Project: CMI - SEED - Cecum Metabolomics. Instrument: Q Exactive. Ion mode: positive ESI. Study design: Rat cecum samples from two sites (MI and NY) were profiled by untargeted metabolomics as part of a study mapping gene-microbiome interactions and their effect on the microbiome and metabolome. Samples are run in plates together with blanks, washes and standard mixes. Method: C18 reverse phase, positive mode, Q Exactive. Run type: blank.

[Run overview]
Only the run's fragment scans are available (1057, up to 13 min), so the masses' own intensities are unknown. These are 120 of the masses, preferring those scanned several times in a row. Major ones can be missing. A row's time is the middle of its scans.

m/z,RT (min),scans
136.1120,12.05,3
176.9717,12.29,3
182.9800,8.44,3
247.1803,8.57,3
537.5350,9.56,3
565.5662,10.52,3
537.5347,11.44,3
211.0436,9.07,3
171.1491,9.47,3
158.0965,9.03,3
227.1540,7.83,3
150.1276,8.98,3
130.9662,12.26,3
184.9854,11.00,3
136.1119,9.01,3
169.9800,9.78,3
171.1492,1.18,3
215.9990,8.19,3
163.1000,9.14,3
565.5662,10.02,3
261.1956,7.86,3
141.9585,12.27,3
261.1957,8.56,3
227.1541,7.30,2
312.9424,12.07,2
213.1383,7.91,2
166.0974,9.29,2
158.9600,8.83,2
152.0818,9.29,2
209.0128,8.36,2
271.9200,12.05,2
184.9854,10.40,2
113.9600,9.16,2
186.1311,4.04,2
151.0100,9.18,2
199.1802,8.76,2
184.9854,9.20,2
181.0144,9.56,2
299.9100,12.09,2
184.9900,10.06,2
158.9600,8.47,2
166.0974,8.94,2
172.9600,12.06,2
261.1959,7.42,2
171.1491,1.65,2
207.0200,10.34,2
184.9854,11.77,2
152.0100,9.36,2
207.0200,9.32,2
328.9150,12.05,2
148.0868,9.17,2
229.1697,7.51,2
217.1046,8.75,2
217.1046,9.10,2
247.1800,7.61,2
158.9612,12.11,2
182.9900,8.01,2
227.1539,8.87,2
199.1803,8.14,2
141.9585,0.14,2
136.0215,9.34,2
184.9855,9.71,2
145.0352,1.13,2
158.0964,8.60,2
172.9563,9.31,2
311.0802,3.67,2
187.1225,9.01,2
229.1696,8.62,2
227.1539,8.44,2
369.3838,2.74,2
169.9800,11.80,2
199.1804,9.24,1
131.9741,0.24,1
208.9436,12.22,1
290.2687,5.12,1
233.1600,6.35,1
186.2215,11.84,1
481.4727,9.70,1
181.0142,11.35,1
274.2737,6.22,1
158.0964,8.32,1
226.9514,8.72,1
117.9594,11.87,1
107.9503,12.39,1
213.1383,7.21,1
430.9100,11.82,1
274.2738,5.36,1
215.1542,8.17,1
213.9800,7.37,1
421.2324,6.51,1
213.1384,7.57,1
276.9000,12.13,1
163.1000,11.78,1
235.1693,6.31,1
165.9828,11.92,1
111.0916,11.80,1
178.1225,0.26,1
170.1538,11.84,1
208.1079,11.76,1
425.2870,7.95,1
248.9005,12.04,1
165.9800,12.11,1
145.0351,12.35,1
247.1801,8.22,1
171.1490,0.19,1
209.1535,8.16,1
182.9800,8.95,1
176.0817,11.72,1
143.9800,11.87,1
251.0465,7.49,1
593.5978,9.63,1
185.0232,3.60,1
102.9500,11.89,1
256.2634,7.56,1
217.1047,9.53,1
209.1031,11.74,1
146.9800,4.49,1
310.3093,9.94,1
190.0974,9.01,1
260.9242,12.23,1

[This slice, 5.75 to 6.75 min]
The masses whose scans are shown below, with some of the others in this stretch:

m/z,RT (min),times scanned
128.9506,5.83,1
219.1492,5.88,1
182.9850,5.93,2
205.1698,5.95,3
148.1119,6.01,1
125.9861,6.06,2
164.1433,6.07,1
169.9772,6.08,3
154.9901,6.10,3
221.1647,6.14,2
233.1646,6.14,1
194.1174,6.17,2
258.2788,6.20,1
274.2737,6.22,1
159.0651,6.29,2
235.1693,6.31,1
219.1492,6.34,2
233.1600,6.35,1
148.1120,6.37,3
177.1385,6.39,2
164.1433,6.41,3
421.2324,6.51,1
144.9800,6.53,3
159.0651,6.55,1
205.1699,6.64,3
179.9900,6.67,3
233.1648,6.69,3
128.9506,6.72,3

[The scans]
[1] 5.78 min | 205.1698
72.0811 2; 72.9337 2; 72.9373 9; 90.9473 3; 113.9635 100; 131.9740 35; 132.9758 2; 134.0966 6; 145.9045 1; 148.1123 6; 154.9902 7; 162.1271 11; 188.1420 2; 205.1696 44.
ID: Best ion formula, uncertain: C13H21N2+. This spectrum alone may not be enough to confirm it. Much of the strong signal is not assigned to this ion.

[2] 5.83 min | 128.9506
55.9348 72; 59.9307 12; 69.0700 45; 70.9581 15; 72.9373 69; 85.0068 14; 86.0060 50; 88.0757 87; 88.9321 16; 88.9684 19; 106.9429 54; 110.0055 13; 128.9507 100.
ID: Reads as iron adduct ion (FeC2H3NO2+). A better scan would help confirm this. Confidence 0.95.

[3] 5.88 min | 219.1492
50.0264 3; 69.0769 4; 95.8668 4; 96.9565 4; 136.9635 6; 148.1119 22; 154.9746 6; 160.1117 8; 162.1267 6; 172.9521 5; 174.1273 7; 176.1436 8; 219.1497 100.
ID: Best ion formula, uncertain: C13H19N2O+. A better scan would help confirm this. Confidence 0.78.
Fragment ions: 148.1119 C10H14N+ (C3H5NO lost) | 160.1117 C11H14N+ (C2H5NO lost) | 162.1267 C11H16N+ (C2H3NO lost) | 174.1273 C12H16N+ (CH3NO lost) | 176.1436 C12H18N+ (HNCO lost) | 219.1497 precursor

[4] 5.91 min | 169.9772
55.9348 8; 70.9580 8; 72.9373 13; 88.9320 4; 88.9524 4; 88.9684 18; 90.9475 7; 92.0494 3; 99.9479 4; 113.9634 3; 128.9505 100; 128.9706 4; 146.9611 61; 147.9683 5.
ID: Likely inorganic or metal-containing ion. Confidence 0.80.

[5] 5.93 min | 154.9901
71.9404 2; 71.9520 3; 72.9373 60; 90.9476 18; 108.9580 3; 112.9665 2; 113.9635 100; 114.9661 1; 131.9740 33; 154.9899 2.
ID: Likely inorganic or metal-containing ion. Confidence 0.80.

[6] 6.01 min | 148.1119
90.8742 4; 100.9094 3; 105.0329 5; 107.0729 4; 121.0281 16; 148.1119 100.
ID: Ion C10H14N+, likely [M+H]+ of C10H13N; structure open.

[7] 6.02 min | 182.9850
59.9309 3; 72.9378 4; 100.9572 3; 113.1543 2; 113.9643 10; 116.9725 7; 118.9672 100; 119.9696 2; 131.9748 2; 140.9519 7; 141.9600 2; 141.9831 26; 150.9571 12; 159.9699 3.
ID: Likely inorganic or metal-containing ion. Confidence 0.80.

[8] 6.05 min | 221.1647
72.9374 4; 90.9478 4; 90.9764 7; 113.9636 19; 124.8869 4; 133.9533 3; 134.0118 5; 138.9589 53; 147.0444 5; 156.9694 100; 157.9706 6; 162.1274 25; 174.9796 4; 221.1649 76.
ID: Likely inorganic or metal-containing ion. Confidence 0.80.

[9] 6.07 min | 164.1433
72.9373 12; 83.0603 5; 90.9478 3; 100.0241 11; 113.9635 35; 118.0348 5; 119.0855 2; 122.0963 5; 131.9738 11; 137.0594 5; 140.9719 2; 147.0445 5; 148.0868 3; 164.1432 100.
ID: Likely inorganic or metal-containing ion. A better scan would help confirm this. Confidence 0.78.

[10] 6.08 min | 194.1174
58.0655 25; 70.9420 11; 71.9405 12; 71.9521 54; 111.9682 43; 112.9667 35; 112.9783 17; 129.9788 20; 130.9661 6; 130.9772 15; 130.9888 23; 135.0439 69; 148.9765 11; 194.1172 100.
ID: Ion C11H16NO2+, likely [M]+ of C11H16NO2; structure open. Much of the strong signal is not assigned to this ion.

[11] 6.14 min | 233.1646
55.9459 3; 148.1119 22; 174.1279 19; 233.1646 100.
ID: Ion C14H21N2O+, likely [M+H]+ of C14H20N2O; structure open. Confidence 0.89. Class: Carboxylic acids and derivatives.
Fragment ions: 148.1119 C10H14N+ (C4H7NO lost) | 174.1279 C12H16N+ (C2H5NO lost) | 233.1646 precursor

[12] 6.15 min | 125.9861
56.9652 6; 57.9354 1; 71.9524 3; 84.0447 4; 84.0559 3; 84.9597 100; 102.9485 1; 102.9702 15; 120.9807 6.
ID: Reads as calcium adduct ion (CaC3H4NO2+). Confidence 0.65.

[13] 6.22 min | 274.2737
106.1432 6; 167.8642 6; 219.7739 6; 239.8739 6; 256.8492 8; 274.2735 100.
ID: Best ion formula, uncertain: C16H36NO2+.

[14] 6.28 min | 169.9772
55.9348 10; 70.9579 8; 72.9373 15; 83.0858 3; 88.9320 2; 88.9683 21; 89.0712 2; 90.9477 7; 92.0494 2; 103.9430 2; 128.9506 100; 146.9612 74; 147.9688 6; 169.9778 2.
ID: Likely inorganic or metal-containing ion. Confidence 0.80.

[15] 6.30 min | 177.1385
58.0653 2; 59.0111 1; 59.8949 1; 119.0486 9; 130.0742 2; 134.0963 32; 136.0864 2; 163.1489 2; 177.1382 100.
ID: Ion C11H17N2+, likely [M+H]+ of C11H16N2; structure open. Confidence 0.71.
Candidates for C11H16N2 [M+H]+, with the chance of each: 1-methyl-3-phenylpiperazine, CN1CCNC(c2ccccc2)C1 (0.15) | 1-(3-Methylphenyl)piperazine, Cc1cccc(N2CCNCC2)c1 (0.10) | 1-(4-methylphenyl)piperazine, Cc1ccc(N2CCNCC2)cc1 (0.03) | none of these (0.72)
Fragment ions: 58.0653 C3H8N+ (C8H9N lost) | 134.0963 C9H12N+ (C2H5N lost) | 177.1382 precursor

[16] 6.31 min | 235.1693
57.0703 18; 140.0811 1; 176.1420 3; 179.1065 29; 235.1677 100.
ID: Ion C15H23O2+, likely [M+H]+ of C15H22O2; structure open. Confidence 0.82.
Candidates for C15H22O2 [M+H]+, with the chance of each: 3,5-Ditert-butyl-4-hydroxybenzaldehyde, CC(C)(C)c1cc(C=O)cc(C(C)(C)C)c1O (0.26) | butan-2-yl 4-tert-butylbenzoate, CCC(C)OC(=O)c1ccc(C(C)(C)C)cc1 (0.08) | 3,5-Di-tert-butylsalicylaldehyde, CC(C)(C)c1cc(C=O)c(O)c(C(C)(C)C)c1 (0.07) | 2-methylpropyl 4-butylbenzoate, CCCCc1ccc(C(=O)OCC(C)C)cc1 (0.05) | none of these (0.54)
Fragment ions: 57.0703 C4H9+ (C11H14O2 lost) | 179.1065 C11H15O2+ (C4H8 lost) | 235.1677 precursor

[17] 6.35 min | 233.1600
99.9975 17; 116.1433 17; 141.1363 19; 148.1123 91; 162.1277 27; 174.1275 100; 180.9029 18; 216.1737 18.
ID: Not annotated.

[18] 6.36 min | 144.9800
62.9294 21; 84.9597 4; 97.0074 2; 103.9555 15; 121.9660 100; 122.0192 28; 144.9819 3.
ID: Likely inorganic or metal-containing ion. Confidence 0.80.

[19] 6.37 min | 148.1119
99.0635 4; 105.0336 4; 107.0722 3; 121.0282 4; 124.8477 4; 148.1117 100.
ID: Best ion formula, uncertain: C10H14N+.

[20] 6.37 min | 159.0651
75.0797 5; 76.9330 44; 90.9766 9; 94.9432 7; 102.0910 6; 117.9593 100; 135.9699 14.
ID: Likely inorganic or metal-containing ion. Confidence 0.80.

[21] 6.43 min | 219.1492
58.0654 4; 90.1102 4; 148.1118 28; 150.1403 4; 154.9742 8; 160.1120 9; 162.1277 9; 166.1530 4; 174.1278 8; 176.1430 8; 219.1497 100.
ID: Ion C13H19N2O+, likely [M+H]+ of C13H18N2O; structure open. Confidence 0.82.
Fragment ions: 58.0654 C3H8N+ (C10H11NO lost) | 148.1118 C10H14N+ (C3H5NO lost) | 160.1120 C11H14N+ (C2H5NO lost) | 162.1277 C11H16N+ (C2H3NO lost) | 174.1278 C12H16N+ (CH3NO lost) | 176.1430 C12H18N+ (HNCO lost) | 219.1497 precursor

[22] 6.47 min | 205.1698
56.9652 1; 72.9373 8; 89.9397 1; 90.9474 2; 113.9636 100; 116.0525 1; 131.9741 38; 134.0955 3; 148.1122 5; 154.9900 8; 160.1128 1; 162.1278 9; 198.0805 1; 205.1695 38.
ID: Best ion formula, uncertain: C13H21N2+. This spectrum alone may not be enough to confirm it. Much of the strong signal is not assigned to this ion.

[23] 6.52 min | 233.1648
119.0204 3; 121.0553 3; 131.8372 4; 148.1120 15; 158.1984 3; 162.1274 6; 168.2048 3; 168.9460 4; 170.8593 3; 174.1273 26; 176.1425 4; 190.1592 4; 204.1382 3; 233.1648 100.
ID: Ion C14H21N2O+, likely [M+H]+ of C14H20N2O; structure open. A better scan would help confirm this. Confidence 0.80.
Fragment ions: 148.1120 C10H14N+ (C4H7NO lost) | 162.1274 C11H16N+ (C3H5NO lost) | 174.1273 C12H16N+ (C2H5NO lost) | 176.1425 C12H18N+ (C2H3NO lost) | 190.1592 C13H20N+ (HNCO lost) | 204.1382 C13H18NO+ (CH3N lost) | 233.1648 precursor

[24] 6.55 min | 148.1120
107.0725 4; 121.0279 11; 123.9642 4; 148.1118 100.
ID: Composition C10H14N+; not identified further. A better scan would help confirm this.

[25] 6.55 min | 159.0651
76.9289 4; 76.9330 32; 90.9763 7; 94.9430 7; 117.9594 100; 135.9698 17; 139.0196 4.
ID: Likely inorganic or metal-containing ion. Confidence 0.80.

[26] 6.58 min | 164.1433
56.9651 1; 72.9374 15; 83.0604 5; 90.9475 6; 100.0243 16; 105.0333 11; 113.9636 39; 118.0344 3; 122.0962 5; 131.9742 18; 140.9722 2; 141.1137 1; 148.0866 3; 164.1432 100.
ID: Likely inorganic or metal-containing ion. A better scan would help confirm this. Confidence 0.78.

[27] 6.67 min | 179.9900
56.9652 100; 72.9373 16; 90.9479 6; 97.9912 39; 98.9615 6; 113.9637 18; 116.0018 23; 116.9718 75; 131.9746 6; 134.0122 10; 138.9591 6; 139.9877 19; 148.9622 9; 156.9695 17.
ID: Likely inorganic or metal-containing ion. Confidence 0.80.

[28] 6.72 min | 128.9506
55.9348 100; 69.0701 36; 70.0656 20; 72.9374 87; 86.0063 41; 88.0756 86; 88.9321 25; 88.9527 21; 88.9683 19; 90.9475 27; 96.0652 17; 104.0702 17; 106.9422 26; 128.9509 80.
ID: Reads as iron adduct ion (FeC2H3NO2+). Confidence 0.97.

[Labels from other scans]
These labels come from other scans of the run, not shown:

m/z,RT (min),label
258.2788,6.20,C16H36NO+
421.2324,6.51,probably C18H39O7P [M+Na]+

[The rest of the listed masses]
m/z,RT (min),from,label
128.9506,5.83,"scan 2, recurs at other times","probably an iron adduct ion (perhaps background, or a peak's tail)"
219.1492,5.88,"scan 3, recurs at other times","tentatively C13H19N2O+ (perhaps background, or a peak's tail)"
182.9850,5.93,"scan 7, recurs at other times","probably an inorganic or metal-containing ion (perhaps background, or a peak's tail)"
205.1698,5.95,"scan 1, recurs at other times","tentatively C13H21N2+ (the spectrum may be mixed) (perhaps background, or a peak's tail)"
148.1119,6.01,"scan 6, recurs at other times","probably C10H13N [M+H]+ (perhaps background, or a peak's tail)"
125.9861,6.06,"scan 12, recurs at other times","probably a calcium adduct ion (perhaps background, or a peak's tail)"
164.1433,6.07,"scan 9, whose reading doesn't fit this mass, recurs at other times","unassigned (perhaps background, or a peak's tail)"
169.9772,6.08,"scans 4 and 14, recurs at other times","probably an inorganic or metal-containing ion (perhaps background, or a peak's tail)"
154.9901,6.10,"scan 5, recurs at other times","probably an inorganic or metal-containing ion (perhaps background, or a peak's tail)"
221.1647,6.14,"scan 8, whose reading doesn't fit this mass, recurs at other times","unassigned (perhaps background, or a peak's tail)"
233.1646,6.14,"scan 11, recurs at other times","probably C14H20N2O [M+H]+ (perhaps background, or a peak's tail)"
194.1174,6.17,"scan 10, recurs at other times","probably C11H16NO2 [M]+ (the spectrum may be mixed) (perhaps background, or a peak's tail)"
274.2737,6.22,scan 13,tentatively C16H36NO2+
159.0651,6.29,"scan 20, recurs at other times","probably an inorganic or metal-containing ion (perhaps background, or a peak's tail)"
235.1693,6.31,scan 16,probably C15H22O2 [M+H]+
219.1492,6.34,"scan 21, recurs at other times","probably C13H18N2O [M+H]+ (perhaps background, or a peak's tail)"
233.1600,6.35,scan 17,unassigned
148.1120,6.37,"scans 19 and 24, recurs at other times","tentatively C10H14N+ (perhaps background, or a peak's tail)"
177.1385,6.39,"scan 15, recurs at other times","probably C11H16N2 [M+H]+ (perhaps background, or a peak's tail)"
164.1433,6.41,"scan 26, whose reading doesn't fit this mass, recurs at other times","unassigned (perhaps background, or a peak's tail)"
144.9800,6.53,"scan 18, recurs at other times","probably an inorganic or metal-containing ion (perhaps background, or a peak's tail)"
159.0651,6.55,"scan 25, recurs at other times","probably an inorganic or metal-containing ion (perhaps background, or a peak's tail)"
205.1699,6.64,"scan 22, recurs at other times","tentatively C13H21N2+ (the spectrum may be mixed) (perhaps background, or a peak's tail)"
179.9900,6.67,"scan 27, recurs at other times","probably an inorganic or metal-containing ion (perhaps background, or a peak's tail)"
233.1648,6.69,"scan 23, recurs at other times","probably C14H20N2O [M+H]+ (perhaps background, or a peak's tail)"
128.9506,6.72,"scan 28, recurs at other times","probably an iron adduct ion (perhaps background, or a peak's tail)"